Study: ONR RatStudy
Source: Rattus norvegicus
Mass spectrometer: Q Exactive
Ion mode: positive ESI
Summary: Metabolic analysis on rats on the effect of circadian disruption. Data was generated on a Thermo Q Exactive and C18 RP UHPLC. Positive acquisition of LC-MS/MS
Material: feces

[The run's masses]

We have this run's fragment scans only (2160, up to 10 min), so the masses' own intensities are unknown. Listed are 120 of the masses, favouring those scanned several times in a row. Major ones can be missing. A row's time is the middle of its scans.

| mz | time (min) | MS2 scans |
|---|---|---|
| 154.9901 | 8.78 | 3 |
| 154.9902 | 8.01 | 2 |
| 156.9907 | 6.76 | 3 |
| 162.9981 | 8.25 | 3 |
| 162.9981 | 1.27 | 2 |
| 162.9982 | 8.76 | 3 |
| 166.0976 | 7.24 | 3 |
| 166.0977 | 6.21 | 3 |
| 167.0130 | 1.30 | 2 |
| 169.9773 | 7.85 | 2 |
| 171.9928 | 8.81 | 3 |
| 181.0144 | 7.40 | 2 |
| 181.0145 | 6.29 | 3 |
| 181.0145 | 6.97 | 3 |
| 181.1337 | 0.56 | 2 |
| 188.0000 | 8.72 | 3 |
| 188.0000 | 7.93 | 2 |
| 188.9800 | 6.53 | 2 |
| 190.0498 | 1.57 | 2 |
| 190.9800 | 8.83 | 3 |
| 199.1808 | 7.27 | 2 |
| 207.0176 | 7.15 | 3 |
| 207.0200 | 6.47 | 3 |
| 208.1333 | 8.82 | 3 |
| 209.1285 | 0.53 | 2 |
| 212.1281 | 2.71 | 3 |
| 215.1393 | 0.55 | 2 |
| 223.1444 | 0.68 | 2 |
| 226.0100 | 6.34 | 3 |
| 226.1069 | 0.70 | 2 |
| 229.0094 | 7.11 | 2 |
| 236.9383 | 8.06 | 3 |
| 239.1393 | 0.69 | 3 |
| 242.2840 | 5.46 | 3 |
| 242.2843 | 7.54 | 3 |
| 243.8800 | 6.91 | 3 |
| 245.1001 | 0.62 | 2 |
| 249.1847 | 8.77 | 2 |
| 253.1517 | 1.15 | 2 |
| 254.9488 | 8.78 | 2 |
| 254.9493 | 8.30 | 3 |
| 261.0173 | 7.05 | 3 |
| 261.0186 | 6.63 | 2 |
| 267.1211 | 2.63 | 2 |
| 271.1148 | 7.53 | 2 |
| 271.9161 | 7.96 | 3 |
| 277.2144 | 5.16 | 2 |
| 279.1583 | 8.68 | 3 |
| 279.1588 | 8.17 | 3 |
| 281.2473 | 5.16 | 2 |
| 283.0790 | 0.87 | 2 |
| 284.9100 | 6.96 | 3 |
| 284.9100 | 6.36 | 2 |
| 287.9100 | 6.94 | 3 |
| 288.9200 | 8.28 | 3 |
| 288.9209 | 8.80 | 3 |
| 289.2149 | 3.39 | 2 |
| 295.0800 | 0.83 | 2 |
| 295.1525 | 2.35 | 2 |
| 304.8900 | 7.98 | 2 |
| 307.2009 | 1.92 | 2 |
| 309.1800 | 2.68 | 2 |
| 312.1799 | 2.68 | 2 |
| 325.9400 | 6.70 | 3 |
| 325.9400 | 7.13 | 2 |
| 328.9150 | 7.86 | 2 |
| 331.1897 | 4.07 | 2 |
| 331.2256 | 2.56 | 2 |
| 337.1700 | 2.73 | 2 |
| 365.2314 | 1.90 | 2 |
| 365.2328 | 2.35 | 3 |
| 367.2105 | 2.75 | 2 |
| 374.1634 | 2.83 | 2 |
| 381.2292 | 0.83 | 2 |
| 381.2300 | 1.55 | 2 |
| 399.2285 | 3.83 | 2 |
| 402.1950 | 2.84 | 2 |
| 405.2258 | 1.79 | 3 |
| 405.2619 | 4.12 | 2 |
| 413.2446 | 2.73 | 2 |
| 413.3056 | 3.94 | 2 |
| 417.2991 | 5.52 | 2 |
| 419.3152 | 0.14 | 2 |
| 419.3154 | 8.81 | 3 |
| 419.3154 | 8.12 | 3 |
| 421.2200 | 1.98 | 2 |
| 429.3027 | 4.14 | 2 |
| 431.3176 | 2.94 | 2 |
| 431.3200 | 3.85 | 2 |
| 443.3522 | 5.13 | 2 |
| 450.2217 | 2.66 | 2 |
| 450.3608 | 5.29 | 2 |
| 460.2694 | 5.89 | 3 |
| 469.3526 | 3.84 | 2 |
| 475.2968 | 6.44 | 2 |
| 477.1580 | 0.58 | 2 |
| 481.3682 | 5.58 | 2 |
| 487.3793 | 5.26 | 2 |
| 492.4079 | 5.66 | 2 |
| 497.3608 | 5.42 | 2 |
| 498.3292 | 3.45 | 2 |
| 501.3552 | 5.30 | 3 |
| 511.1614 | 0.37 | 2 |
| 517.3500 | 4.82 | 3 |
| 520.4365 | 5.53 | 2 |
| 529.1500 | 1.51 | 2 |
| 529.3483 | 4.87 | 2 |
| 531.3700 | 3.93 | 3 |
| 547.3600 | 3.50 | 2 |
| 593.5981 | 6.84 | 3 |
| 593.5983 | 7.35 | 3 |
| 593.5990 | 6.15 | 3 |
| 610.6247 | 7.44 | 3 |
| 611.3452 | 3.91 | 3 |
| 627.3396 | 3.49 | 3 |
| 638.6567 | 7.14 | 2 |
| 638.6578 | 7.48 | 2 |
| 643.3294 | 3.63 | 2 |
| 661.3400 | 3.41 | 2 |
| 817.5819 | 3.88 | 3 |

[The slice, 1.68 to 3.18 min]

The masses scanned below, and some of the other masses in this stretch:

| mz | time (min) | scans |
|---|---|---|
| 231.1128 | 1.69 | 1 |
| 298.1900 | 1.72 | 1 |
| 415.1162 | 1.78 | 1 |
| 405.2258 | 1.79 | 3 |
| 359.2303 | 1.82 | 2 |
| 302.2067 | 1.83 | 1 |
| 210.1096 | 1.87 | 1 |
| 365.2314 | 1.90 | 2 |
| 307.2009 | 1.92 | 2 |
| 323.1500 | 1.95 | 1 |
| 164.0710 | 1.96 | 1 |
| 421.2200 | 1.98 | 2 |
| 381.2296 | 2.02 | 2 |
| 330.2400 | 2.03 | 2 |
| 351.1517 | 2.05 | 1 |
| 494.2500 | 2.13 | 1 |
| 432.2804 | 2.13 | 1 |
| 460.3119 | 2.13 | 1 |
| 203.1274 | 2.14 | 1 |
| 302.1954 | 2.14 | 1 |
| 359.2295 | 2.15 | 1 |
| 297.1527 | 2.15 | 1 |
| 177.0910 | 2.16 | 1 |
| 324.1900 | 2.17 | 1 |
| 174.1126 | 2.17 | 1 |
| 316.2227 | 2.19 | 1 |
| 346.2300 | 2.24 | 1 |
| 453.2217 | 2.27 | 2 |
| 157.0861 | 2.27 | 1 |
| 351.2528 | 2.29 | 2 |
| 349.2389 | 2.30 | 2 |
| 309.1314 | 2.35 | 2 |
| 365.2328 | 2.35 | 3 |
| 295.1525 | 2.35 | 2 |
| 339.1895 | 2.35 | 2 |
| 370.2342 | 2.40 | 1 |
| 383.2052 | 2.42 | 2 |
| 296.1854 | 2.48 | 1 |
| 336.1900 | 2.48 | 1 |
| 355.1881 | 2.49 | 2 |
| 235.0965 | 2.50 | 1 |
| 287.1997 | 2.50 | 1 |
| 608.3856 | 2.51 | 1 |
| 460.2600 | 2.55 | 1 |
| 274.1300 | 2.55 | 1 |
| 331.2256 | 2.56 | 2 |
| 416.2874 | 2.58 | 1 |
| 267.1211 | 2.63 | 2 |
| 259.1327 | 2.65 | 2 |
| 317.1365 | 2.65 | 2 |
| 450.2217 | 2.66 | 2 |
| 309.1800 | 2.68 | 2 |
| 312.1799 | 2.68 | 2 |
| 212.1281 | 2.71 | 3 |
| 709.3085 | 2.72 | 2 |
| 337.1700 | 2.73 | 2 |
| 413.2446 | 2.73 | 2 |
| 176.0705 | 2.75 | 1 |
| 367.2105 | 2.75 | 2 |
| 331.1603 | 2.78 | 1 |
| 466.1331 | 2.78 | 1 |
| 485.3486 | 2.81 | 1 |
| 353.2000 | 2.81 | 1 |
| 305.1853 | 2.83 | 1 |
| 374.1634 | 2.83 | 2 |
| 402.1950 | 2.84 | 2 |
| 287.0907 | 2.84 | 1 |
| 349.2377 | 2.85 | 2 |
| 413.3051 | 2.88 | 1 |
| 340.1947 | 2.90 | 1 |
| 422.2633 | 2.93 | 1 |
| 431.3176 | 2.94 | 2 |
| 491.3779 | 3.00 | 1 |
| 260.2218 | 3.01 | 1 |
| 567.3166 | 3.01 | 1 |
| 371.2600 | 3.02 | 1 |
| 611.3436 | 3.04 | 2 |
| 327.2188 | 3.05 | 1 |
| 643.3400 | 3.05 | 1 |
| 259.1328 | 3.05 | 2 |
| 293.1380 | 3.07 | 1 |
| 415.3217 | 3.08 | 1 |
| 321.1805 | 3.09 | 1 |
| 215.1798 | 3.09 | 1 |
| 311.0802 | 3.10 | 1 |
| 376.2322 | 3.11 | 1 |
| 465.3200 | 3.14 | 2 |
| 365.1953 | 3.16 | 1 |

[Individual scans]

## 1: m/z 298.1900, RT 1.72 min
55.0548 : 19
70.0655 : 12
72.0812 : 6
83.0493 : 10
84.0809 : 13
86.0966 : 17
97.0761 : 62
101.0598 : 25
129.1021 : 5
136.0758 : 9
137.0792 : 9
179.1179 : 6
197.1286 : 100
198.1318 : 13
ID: Low-mass fragments fit 97.0761 C5H9N2+, 86.0966 C5H12N+, 84.0809 C5H10N+, 72.0812 C4H10N+, 70.0655 C4H8N+, 55.0548 C4H7+. Commonly read as 86.0966 (leucine or isoleucine immonium), though other structures fit.

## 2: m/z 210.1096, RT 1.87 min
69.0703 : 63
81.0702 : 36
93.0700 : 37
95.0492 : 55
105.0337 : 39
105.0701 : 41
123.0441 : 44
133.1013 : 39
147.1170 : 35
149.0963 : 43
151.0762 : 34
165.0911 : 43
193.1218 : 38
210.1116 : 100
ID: Ion formula C9H17NNaO3+; adduct and structure open. This ion alone may not settle the call.
Fragment ions: 69.0703 C5H9+; 81.0702 C6H9+; 93.0700 C7H9+; 95.0492 C6H7O+; 105.0337 C7H5O+; 105.0701 C8H9+; 123.0441 C7H7O2+; 151.0762 C9H11O2+; 210.1116 precursor

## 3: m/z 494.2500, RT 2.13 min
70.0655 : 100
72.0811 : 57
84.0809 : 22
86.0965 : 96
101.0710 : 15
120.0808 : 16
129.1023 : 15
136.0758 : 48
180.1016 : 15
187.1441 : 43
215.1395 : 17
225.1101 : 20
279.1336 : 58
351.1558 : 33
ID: Best ion formula, uncertain: C24H36N3O8+. This ion alone may not settle the call.
Fragment ions: 70.0655 C4H8N+; 72.0811 C4H10N+; 84.0809 C5H10N+; 86.0965 C5H12N+; 101.0710 C4H9N2O+; 120.0808 C8H10N+; 129.1023 C6H13N2O+; 136.0758 C8H10NO+; 180.1016 C10H14NO2+; 187.1441 C9H19N2O2+; 215.1395 C10H19N2O3+; 225.1101 C10H15N3O3+•; 279.1336 C14H19N2O4+; 351.1558 C17H23N2O6+

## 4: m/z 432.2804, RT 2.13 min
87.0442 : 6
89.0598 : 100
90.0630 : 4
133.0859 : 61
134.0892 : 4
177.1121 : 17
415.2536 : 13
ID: [M+NH4]+ of C18H38O10, probably Nonaethylene glycol, OCCOCCOCCOCCOCCOCCOCCOCCOCCO.
Fragment ions: 87.0442 C4H7O2+; 89.0598 C4H9O2+ (*CCOCCO); 133.0859 C6H13O3+ (*CCOCCOCCO); 177.1121 C8H17O4+ (*CCOCCOCCOCCO); 415.2536 C18H39O10+
Ranked candidates for C18H38O10 [M+NH4]+: Nonaethylene glycol, OCCOCCOCCOCCOCCOCCOCCOCCOCCO, p=0.88; none of these, p=0.12

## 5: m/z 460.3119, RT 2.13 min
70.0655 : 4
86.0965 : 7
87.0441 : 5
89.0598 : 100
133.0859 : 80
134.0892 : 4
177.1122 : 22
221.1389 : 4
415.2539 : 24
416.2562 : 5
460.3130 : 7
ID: [M+NH4]+ of C20H42O10; best candidate, uncertain: PEG-10EO, CCOCCOCCOCCOCCOCCOCCOCCOCCOCCO. Class: Organooxygen compounds.
Fragment ions: 87.0441 C4H7O2+; 89.0598 C4H9O2+; 133.0859 C6H13O3+; 177.1122 C8H17O4+; 221.1389 C10H21O5+; 415.2539 C18H39O10+; 460.3130 precursor
Ranked candidates for C20H42O10 [M+NH4]+: PEG-10EO, CCOCCOCCOCCOCCOCCOCCOCCOCCOCCO, p=0.54; none of these, p=0.46

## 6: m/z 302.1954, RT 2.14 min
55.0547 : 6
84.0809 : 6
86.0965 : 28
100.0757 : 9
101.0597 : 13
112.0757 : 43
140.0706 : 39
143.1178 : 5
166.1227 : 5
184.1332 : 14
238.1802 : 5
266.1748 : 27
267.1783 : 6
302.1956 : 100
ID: Likely formula C15H27NO5 ([M+H]+, ion C15H28NO5+). A better scan would help confirm this.
Fragment ions: 55.0547 C4H7+; 84.0809 C5H10N+; 86.0965 C5H12N+; 100.0757 C5H10NO+; 101.0597 C5H9O2+; 112.0757 C6H10NO+; 140.0706 C7H10NO2+; 166.1227 C10H16NO+; 184.1332 C10H18NO2+; 238.1802 C14H24NO2+; 266.1748 C15H24NO3+; 302.1956 precursor

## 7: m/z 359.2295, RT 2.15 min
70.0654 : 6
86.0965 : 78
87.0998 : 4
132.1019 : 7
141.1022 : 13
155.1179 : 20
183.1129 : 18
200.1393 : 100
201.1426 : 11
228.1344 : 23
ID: Tentatively Asn-Leu-Ile, CCC(C)C(NC(=O)C(CC(C)C)NC(=O)C(N)CC(N)=O)C(=O)O or a related isomer (C16H30N4O5, [M+H]+).
Fragment ions: 70.0654 C4H8N+; 86.0965 C5H12N+; 132.1019 C6H14NO2+; 141.1022 C7H13N2O+; 155.1179 C8H15N2O+; 183.1129 C9H15N2O2+; 200.1393 C9H18N3O2+; 228.1344 C10H18N3O3+

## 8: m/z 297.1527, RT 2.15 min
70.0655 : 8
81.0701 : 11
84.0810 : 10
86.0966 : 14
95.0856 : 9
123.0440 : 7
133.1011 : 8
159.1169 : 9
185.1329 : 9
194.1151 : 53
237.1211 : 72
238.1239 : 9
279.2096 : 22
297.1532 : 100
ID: Low-mass fragments fit 159.1169 C12H15+, 133.1011 C10H13+, 95.0856 C7H11+, 86.0966 C5H12N+, 84.0810 C5H10N+, 81.0701 C6H9+, 70.0655 C4H8N+. Commonly read as 86.0966 (leucine or isoleucine immonium), though other structures fit.

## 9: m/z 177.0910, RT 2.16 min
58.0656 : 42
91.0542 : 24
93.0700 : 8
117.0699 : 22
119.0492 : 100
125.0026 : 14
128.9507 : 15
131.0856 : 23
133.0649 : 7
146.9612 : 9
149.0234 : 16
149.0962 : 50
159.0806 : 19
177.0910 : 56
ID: Ion formula C11H13O2+; adduct and structure open. Possibly formed in the source.
Fragment ions: 91.0542 C7H7+; 93.0700 C7H9+; 117.0699 C9H9+; 119.0492 C8H7O+; 131.0856 C10H11+; 133.0649 C9H9O+; 149.0962 C10H13O+; 159.0806 C11H11O+; 177.0910 precursor

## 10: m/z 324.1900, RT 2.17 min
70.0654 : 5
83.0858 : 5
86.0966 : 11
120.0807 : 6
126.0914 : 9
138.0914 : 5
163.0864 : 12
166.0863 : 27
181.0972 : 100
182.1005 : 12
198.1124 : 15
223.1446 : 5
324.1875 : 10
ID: Best ion formula, uncertain: C14H27N3NaO4+. A better scan would help confirm this.
Fragment ions: 70.0654 C4H8N+; 83.0858 C6H11+; 86.0966 C5H12N+; 120.0807 C8H10N+; 126.0914 C7H12NO+; 138.0914 C8H12NO+; 163.0864 C9H11N2O+; 166.0863 C9H12NO2+; 181.0972 C9H13N2O2+; 198.1124 C10H16NO3+; 223.1446 C12H19N2O2+; 324.1875 precursor

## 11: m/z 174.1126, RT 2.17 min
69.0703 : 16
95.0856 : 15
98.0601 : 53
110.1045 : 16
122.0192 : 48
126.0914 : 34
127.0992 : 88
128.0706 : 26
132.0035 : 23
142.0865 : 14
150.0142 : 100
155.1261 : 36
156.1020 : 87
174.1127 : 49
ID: Likely formula C8H15NO3 ([M+H]+, ion C8H16NO3+).
Fragment ions: 69.0703 C5H9+; 95.0856 C7H11+; 98.0601 C5H8NO+; 126.0914 C7H12NO+; 128.0706 C6H10NO2+; 142.0865 C7H12NO2+; 156.1020 C8H14NO2+; 174.1127 precursor

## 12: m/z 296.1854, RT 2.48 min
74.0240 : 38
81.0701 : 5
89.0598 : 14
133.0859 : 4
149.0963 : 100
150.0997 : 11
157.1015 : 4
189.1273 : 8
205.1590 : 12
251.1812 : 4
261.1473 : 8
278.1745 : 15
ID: Ion formula C16H26NO4+; adduct and structure open.
Fragment ions: 74.0240 C2H4NO2+; 81.0701 C6H9+; 149.0963 C10H13O+; 157.1015 C12H13+; 189.1273 C13H17O+; 205.1590 C14H21O+; 261.1473 C16H21O3+; 278.1745 C16H24NO3+

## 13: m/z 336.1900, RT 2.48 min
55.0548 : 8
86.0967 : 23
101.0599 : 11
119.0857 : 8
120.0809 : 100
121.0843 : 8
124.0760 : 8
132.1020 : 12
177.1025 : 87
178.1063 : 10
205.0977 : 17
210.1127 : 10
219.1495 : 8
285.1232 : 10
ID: Likely formula C17H25N3O4 ([M+H]+, ion C17H26N3O4+).
Fragment ions: 55.0548 C4H7+; 86.0967 C5H12N+; 101.0599 C5H9O2+; 119.0857 C9H11+; 120.0809 C8H10N+; 124.0760 C7H10NO+; 132.1020 C6H14NO2+; 177.1025 C10H13N2O+; 205.0977 C11H13N2O2+; 210.1127 C11H16NO3+; 219.1495 C13H19N2O+
Ranked candidates for C17H25N3O4 [M+H]+: Gly-Phe-Ile, CCC(C)C(NC(=O)C(Cc1ccccc1)NC(=O)CN)C(=O)O, p=0.14; Gly-Phe-Leu, CC(C)CC(NC(=O)C(Cc1ccccc1)NC(=O)CN)C(=O)O, p=0.13; Phe-Gly-Leu, CC(C)CC(NC(=O)CNC(=O)C(N)Cc1ccccc1)C(=O)O, p=0.04; Phe-Gly-Ile, CCC(C)C(NC(=O)CNC(=O)C(N)Cc1ccccc1)C(=O)O, p=0.03; none of these, p=0.66

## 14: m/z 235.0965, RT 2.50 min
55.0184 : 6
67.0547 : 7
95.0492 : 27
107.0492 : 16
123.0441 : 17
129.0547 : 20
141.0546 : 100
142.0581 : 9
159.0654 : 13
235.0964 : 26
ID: Ion formula C13H15O4+; adduct and structure open.
Fragment ions: 55.0184 C3H3O+; 67.0547 C5H7+; 95.0492 C6H7O+; 107.0492 C7H7O+; 123.0441 C7H7O2+; 129.0547 C6H9O3+; 141.0546 C7H9O3+; 159.0654 C7H11O4+; 235.0964 precursor

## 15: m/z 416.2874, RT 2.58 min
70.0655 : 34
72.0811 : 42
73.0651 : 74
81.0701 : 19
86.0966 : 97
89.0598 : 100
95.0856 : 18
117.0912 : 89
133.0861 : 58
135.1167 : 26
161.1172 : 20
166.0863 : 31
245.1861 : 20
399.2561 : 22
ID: Best ion formula, uncertain: C18H42NO9+. A better scan would help confirm this.
Fragment ions: 73.0651 C4H9O+; 81.0701 C6H9+; 89.0598 C4H9O2+; 95.0856 C7H11+; 117.0912 C6H13O2+; 133.0861 C6H13O3+; 135.1167 C10H15+; 161.1172 C8H17O3+; 166.0863 C9H12NO2+

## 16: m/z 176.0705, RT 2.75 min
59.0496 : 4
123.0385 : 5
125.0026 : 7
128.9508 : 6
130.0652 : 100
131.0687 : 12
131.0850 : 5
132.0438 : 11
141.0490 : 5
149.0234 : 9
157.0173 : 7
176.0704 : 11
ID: Likely formula C10H9NO2 ([M+H]+, ion C10H10NO2+).
Fragment ions: 130.0652 C9H8N+; 132.0438 C8H6NO+; 176.0704 precursor
Ranked candidates for C10H9NO2 [M+H]+: Indole-3-acetic acid, O=C(O)Cc1c[nH]c2ccccc12, p=0.37; 1,4-dihydroquinoline-4-carboxylic acid, O=C(O)C1C=CNc2ccccc21, p=0.04; 2-(1H-isoindol-1-yl)acetic acid, O=C(O)CC1N=Cc2ccccc21, p=0.04; none of these, p=0.55

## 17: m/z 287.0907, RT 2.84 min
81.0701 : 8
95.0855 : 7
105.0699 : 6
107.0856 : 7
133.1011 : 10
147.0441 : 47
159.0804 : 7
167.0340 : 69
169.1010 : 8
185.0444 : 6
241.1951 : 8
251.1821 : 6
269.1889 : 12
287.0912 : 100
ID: Ion formula C16H15O5+; adduct and structure open.
Fragment ions: 81.0701 C6H9+; 105.0699 C8H9+; 107.0856 C8H11+; 147.0441 C9H7O2+; 159.0804 C11H11O+; 167.0340 C8H7O4+; 169.1010 C13H13+; 185.0444 C8H9O5+; 287.0912 precursor

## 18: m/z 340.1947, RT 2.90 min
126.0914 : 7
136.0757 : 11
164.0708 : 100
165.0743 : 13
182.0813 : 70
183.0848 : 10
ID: Ranked ion formulas (unconfirmed): C18H30NO3S+ 0.80; C14H30NO8+ 0.11. Top candidate: [M+H]+ of C18H29NO3S. If C18H30NO3S+: assigned product ions: 182.0813 C9H12NO3+, 164.0708 C9H10NO2+, 136.0757 C8H10NO+, 126.0914 C7H12NO+.

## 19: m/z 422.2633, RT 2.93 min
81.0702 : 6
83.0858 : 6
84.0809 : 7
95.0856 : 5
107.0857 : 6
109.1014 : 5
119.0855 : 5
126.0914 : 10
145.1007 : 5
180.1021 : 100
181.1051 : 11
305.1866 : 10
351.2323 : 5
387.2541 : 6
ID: Low-mass fragments fit 145.1007 C11H13+, 119.0855 C9H11+, 107.0857 C8H11+, 95.0856 C7H11+, 84.0809 C5H10N+, 83.0858 C6H11+, 81.0702 C6H9+. Ranked ion formulas (unconfirmed): C22H36N3O5+ 0.09.

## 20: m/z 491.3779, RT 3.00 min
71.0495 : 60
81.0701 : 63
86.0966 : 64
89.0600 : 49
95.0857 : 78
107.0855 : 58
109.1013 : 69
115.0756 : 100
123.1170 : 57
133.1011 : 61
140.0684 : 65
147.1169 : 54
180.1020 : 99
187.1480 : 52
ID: Low-mass fragments fit 147.1169 C11H15+, 133.1011 C10H13+, 123.1170 C9H15+, 109.1013 C8H13+, 107.0855 C8H11+, 95.0857 C7H11+, 89.0600 C4H9O2+, 86.0966 C5H12N+, 81.0701 C6H9+, 71.0495 C4H7O+. Commonly read as 89.0600 (polyethylene glycol unit), 86.0966 (leucine or isoleucine immonium), though other structures fit.

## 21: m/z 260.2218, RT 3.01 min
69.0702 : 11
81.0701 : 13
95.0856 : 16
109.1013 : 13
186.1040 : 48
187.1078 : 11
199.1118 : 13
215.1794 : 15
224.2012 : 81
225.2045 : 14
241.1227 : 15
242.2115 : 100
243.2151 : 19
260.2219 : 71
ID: Likely formula C14H29NO3 ([M+H]+, ion C14H30NO3+).
Fragment ions: 69.0702 C5H9+; 81.0701 C6H9+; 95.0856 C7H11+; 109.1013 C8H13+; 224.2012 C14H26NO+; 242.2115 C14H28NO2+; 260.2219 precursor

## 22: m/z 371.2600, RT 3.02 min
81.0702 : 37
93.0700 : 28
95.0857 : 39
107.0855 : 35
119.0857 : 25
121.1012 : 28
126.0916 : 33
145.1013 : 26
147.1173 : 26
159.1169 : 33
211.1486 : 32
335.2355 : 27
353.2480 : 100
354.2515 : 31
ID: Ion formula C24H35O3+; adduct and structure open. Class: Steroids and steroid derivatives.
Fragment ions: 81.0702 C6H9+; 93.0700 C7H9+; 95.0857 C7H11+; 107.0855 C8H11+; 119.0857 C9H11+; 121.1012 C9H13+; 145.1013 C11H13+; 147.1173 C11H15+; 159.1169 C12H15+; 211.1486 C16H19+; 335.2355 C24H31O+; 353.2480 C24H33O2+

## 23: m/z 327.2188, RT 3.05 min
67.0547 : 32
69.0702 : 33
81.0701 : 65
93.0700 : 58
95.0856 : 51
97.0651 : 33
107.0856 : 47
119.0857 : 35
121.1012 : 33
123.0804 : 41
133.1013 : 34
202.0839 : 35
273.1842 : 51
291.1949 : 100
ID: Ion formula C18H31O5+; adduct and structure open.
Fragment ions: 67.0547 C5H7+; 69.0702 C5H9+; 81.0701 C6H9+; 93.0700 C7H9+; 95.0856 C7H11+; 97.0651 C6H9O+; 107.0856 C8H11+; 119.0857 C9H11+; 121.1012 C9H13+; 123.0804 C8H11O+; 133.1013 C10H13+; 273.1842 C18H25O2+; 291.1949 C18H27O3+

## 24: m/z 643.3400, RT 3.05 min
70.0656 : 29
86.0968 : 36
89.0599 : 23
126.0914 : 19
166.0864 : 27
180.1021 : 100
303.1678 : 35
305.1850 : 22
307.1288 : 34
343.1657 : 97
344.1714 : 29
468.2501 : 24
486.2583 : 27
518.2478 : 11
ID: Low-mass fragments fit 89.0599 C4H9O2+, 86.0968 C5H12N+, 70.0656 C4H8N+. Commonly read as 89.0599 (polyethylene glycol unit), 86.0968 (leucine or isoleucine immonium), 70.0656 (proline immonium), though other structures fit.

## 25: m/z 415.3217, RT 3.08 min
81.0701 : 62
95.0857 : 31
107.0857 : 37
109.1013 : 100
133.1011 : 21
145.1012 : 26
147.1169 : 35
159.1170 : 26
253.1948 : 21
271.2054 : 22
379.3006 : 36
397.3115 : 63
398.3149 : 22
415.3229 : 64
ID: Ion formula C27H43O3+; adduct and structure open.
Fragment ions: 81.0701 C6H9+; 95.0857 C7H11+; 107.0857 C8H11+; 109.1013 C8H13+; 133.1011 C10H13+; 145.1012 C11H13+; 147.1169 C11H15+; 159.1170 C12H15+; 253.1948 C19H25+; 271.2054 C19H27O+; 379.3006 C27H39O+; 397.3115 C27H41O2+; 415.3229 precursor

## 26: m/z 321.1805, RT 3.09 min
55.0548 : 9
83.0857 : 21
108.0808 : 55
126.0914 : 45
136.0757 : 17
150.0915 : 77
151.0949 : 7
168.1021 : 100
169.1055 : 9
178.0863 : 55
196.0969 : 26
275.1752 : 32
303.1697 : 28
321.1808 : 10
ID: Ion formula C17H25N2O4+; adduct and structure open.
Fragment ions: 55.0548 C4H7+; 83.0857 C6H11+; 108.0808 C7H10N+; 126.0914 C7H12NO+; 136.0757 C8H10NO+; 150.0915 C9H12NO+; 168.1021 C9H14NO2+; 178.0863 C10H12NO2+; 196.0969 C10H14NO3+; 275.1752 C16H23N2O2+; 303.1697 C17H23N2O3+; 321.1808 precursor

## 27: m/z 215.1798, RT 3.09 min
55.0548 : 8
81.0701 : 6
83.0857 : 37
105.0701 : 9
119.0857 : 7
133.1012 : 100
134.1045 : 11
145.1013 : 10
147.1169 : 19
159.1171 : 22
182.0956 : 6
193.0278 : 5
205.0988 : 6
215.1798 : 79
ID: Ion formula C16H23+; adduct and structure open.
Fragment ions: 55.0548 C4H7+; 81.0701 C6H9+; 83.0857 C6H11+; 105.0701 C8H9+; 119.0857 C9H11+; 133.1012 C10H13+; 145.1013 C11H13+; 147.1169 C11H15+; 159.1171 C12H15+; 215.1798 precursor

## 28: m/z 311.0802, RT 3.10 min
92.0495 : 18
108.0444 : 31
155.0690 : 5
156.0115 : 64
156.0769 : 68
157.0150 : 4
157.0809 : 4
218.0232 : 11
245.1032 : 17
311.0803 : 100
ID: Putatively Sulfadimethoxine (C12H14N4O4S, [M+H]+): COc1cc(NS(=O)(=O)c2ccc(N)cc2)nc(OC)n1 Could also be Sulfadoxine (COc1ncnc(NS(=O)(=O)c2ccc(N)cc2)c1OC).
Fragment ions: 92.0495 C6H6N+; 108.0444 C6H6NO+; 156.0115 C6H6NO2S+; 156.0769 C6H10N3O2+; 218.0232 C6H8N3O4S+; 245.1032 C12H13N4O2+; 311.0803 precursor

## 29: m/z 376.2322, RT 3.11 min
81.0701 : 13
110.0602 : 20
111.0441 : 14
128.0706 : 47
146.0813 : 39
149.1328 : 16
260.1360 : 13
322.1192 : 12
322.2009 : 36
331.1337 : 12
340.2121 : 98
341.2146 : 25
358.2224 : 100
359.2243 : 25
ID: Likely formula C18H33NO7 ([M+H]+, ion C18H34NO7+).
Fragment ions: 81.0701 C6H9+; 110.0602 C6H8NO+; 111.0441 C6H7O2+; 128.0706 C6H10NO2+; 146.0813 C6H12NO3+; 149.1328 C11H17+; 322.2009 C18H28NO4+; 340.2121 C18H30NO5+; 358.2224 C18H32NO6+

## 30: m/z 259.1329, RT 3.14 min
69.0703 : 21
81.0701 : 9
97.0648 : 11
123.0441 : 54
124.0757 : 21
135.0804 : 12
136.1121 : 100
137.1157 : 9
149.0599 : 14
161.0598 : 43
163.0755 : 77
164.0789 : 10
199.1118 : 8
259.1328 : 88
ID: Ion formula C16H19O3+; adduct and structure open.
Fragment ions: 69.0703 C5H9+; 81.0701 C6H9+; 97.0648 C6H9O+; 123.0441 C7H7O2+; 135.0804 C9H11O+; 149.0599 C9H9O2+; 161.0598 C10H9O2+; 163.0755 C10H11O2+; 199.1118 C14H15O+; 259.1328 precursor

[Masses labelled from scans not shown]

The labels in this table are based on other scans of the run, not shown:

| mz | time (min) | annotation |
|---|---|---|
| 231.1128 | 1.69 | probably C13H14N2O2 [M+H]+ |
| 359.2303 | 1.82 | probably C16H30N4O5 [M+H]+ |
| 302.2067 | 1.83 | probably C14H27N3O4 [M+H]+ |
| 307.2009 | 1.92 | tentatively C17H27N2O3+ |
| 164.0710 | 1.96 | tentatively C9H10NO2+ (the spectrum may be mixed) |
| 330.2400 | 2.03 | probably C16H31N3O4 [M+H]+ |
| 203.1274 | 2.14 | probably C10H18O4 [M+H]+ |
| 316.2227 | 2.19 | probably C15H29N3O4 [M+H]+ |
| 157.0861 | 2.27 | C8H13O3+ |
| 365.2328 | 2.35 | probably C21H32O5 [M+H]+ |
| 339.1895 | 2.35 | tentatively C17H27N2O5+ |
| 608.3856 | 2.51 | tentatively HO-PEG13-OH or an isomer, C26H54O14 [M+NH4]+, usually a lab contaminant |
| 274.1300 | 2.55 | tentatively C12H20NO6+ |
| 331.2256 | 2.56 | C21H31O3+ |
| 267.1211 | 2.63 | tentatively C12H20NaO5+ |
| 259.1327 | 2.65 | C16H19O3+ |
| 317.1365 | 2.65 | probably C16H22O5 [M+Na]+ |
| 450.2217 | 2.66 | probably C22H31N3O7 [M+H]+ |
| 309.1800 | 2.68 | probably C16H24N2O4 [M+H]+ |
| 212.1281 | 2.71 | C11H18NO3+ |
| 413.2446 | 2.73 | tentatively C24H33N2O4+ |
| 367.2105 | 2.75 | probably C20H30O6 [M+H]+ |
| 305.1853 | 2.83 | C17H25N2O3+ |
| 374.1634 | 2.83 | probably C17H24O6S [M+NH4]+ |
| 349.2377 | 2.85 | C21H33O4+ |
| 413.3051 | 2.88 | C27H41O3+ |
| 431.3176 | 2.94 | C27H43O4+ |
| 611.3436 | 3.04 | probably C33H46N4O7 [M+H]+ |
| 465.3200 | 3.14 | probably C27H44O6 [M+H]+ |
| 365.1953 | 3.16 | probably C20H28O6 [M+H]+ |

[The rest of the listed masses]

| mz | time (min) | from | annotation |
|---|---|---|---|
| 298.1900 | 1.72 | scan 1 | unassigned |
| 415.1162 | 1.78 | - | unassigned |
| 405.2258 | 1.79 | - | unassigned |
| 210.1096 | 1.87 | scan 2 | probably C9H17NNaO3+ |
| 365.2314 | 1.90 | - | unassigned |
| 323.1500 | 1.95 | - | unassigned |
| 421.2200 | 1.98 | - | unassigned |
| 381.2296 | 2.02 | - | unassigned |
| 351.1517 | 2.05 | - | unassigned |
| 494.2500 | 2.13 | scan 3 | tentatively C24H36N3O8+ |
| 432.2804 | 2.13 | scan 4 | likely Nonaethylene glycol, C18H38O10 [M+NH4]+, usually a lab contaminant |
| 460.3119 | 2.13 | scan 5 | tentatively PEG-10EO, C20H42O10 [M+NH4]+, usually a lab contaminant |
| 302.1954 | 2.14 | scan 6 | probably C15H27NO5 [M+H]+ |
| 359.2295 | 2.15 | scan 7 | tentatively Asn-Leu-Ile or an isomer, C16H30N4O5 [M+H]+ |
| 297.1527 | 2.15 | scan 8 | unassigned |
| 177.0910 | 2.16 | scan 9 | C11H13O2+ |
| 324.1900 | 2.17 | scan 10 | tentatively C14H27N3NaO4+ |
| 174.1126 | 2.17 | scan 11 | probably C8H15NO3 [M+H]+ |
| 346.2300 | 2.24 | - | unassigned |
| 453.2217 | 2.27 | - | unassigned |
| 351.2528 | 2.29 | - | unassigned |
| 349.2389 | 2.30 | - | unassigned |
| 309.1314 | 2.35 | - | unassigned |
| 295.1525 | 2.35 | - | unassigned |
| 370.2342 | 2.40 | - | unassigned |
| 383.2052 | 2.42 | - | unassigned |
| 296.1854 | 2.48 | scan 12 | C16H26NO4+ |
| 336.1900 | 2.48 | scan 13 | probably C17H25N3O4 [M+H]+ |
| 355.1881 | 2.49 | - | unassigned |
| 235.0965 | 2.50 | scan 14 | C13H15O4+ |
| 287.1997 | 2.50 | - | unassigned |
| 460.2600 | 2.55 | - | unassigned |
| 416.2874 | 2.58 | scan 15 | tentatively C18H42NO9+ |
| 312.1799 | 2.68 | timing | probably [M+NH4]+ of the molecule that gives 317.1365 (C16H22O5) |
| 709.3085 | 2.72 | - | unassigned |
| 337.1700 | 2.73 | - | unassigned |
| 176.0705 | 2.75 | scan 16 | probably C10H9NO2 [M+H]+ |
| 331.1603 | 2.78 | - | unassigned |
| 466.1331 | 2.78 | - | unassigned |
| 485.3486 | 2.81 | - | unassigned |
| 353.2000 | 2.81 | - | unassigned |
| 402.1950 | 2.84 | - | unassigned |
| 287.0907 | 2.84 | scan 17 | C16H15O5+ |
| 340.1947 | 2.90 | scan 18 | unassigned |
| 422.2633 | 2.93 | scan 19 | unassigned |
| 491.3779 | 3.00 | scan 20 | unassigned |
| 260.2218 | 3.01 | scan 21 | probably C14H29NO3 [M+H]+ |
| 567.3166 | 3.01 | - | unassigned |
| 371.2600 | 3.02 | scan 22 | C24H35O3+ |
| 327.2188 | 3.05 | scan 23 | C18H31O5+ |
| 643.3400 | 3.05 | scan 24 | unassigned |
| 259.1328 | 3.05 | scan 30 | C16H19O3+ |
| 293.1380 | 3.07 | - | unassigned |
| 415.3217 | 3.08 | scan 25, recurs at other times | C27H43O3+ (perhaps background, or a peak's tail) |
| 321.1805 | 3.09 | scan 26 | C17H25N2O4+ |
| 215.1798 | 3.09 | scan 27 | C16H23+ |
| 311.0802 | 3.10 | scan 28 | putatively Sulfadimethoxine or an isomer, C12H14N4O4S [M+H]+, often an added standard |
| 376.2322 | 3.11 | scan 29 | probably C18H33NO7 [M+H]+ |

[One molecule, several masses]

- At 2.65 min, 2 masses probably come from one molecule, C16H22O5: 317.1365 [M+Na]+ and 312.1799 [M+NH4]+.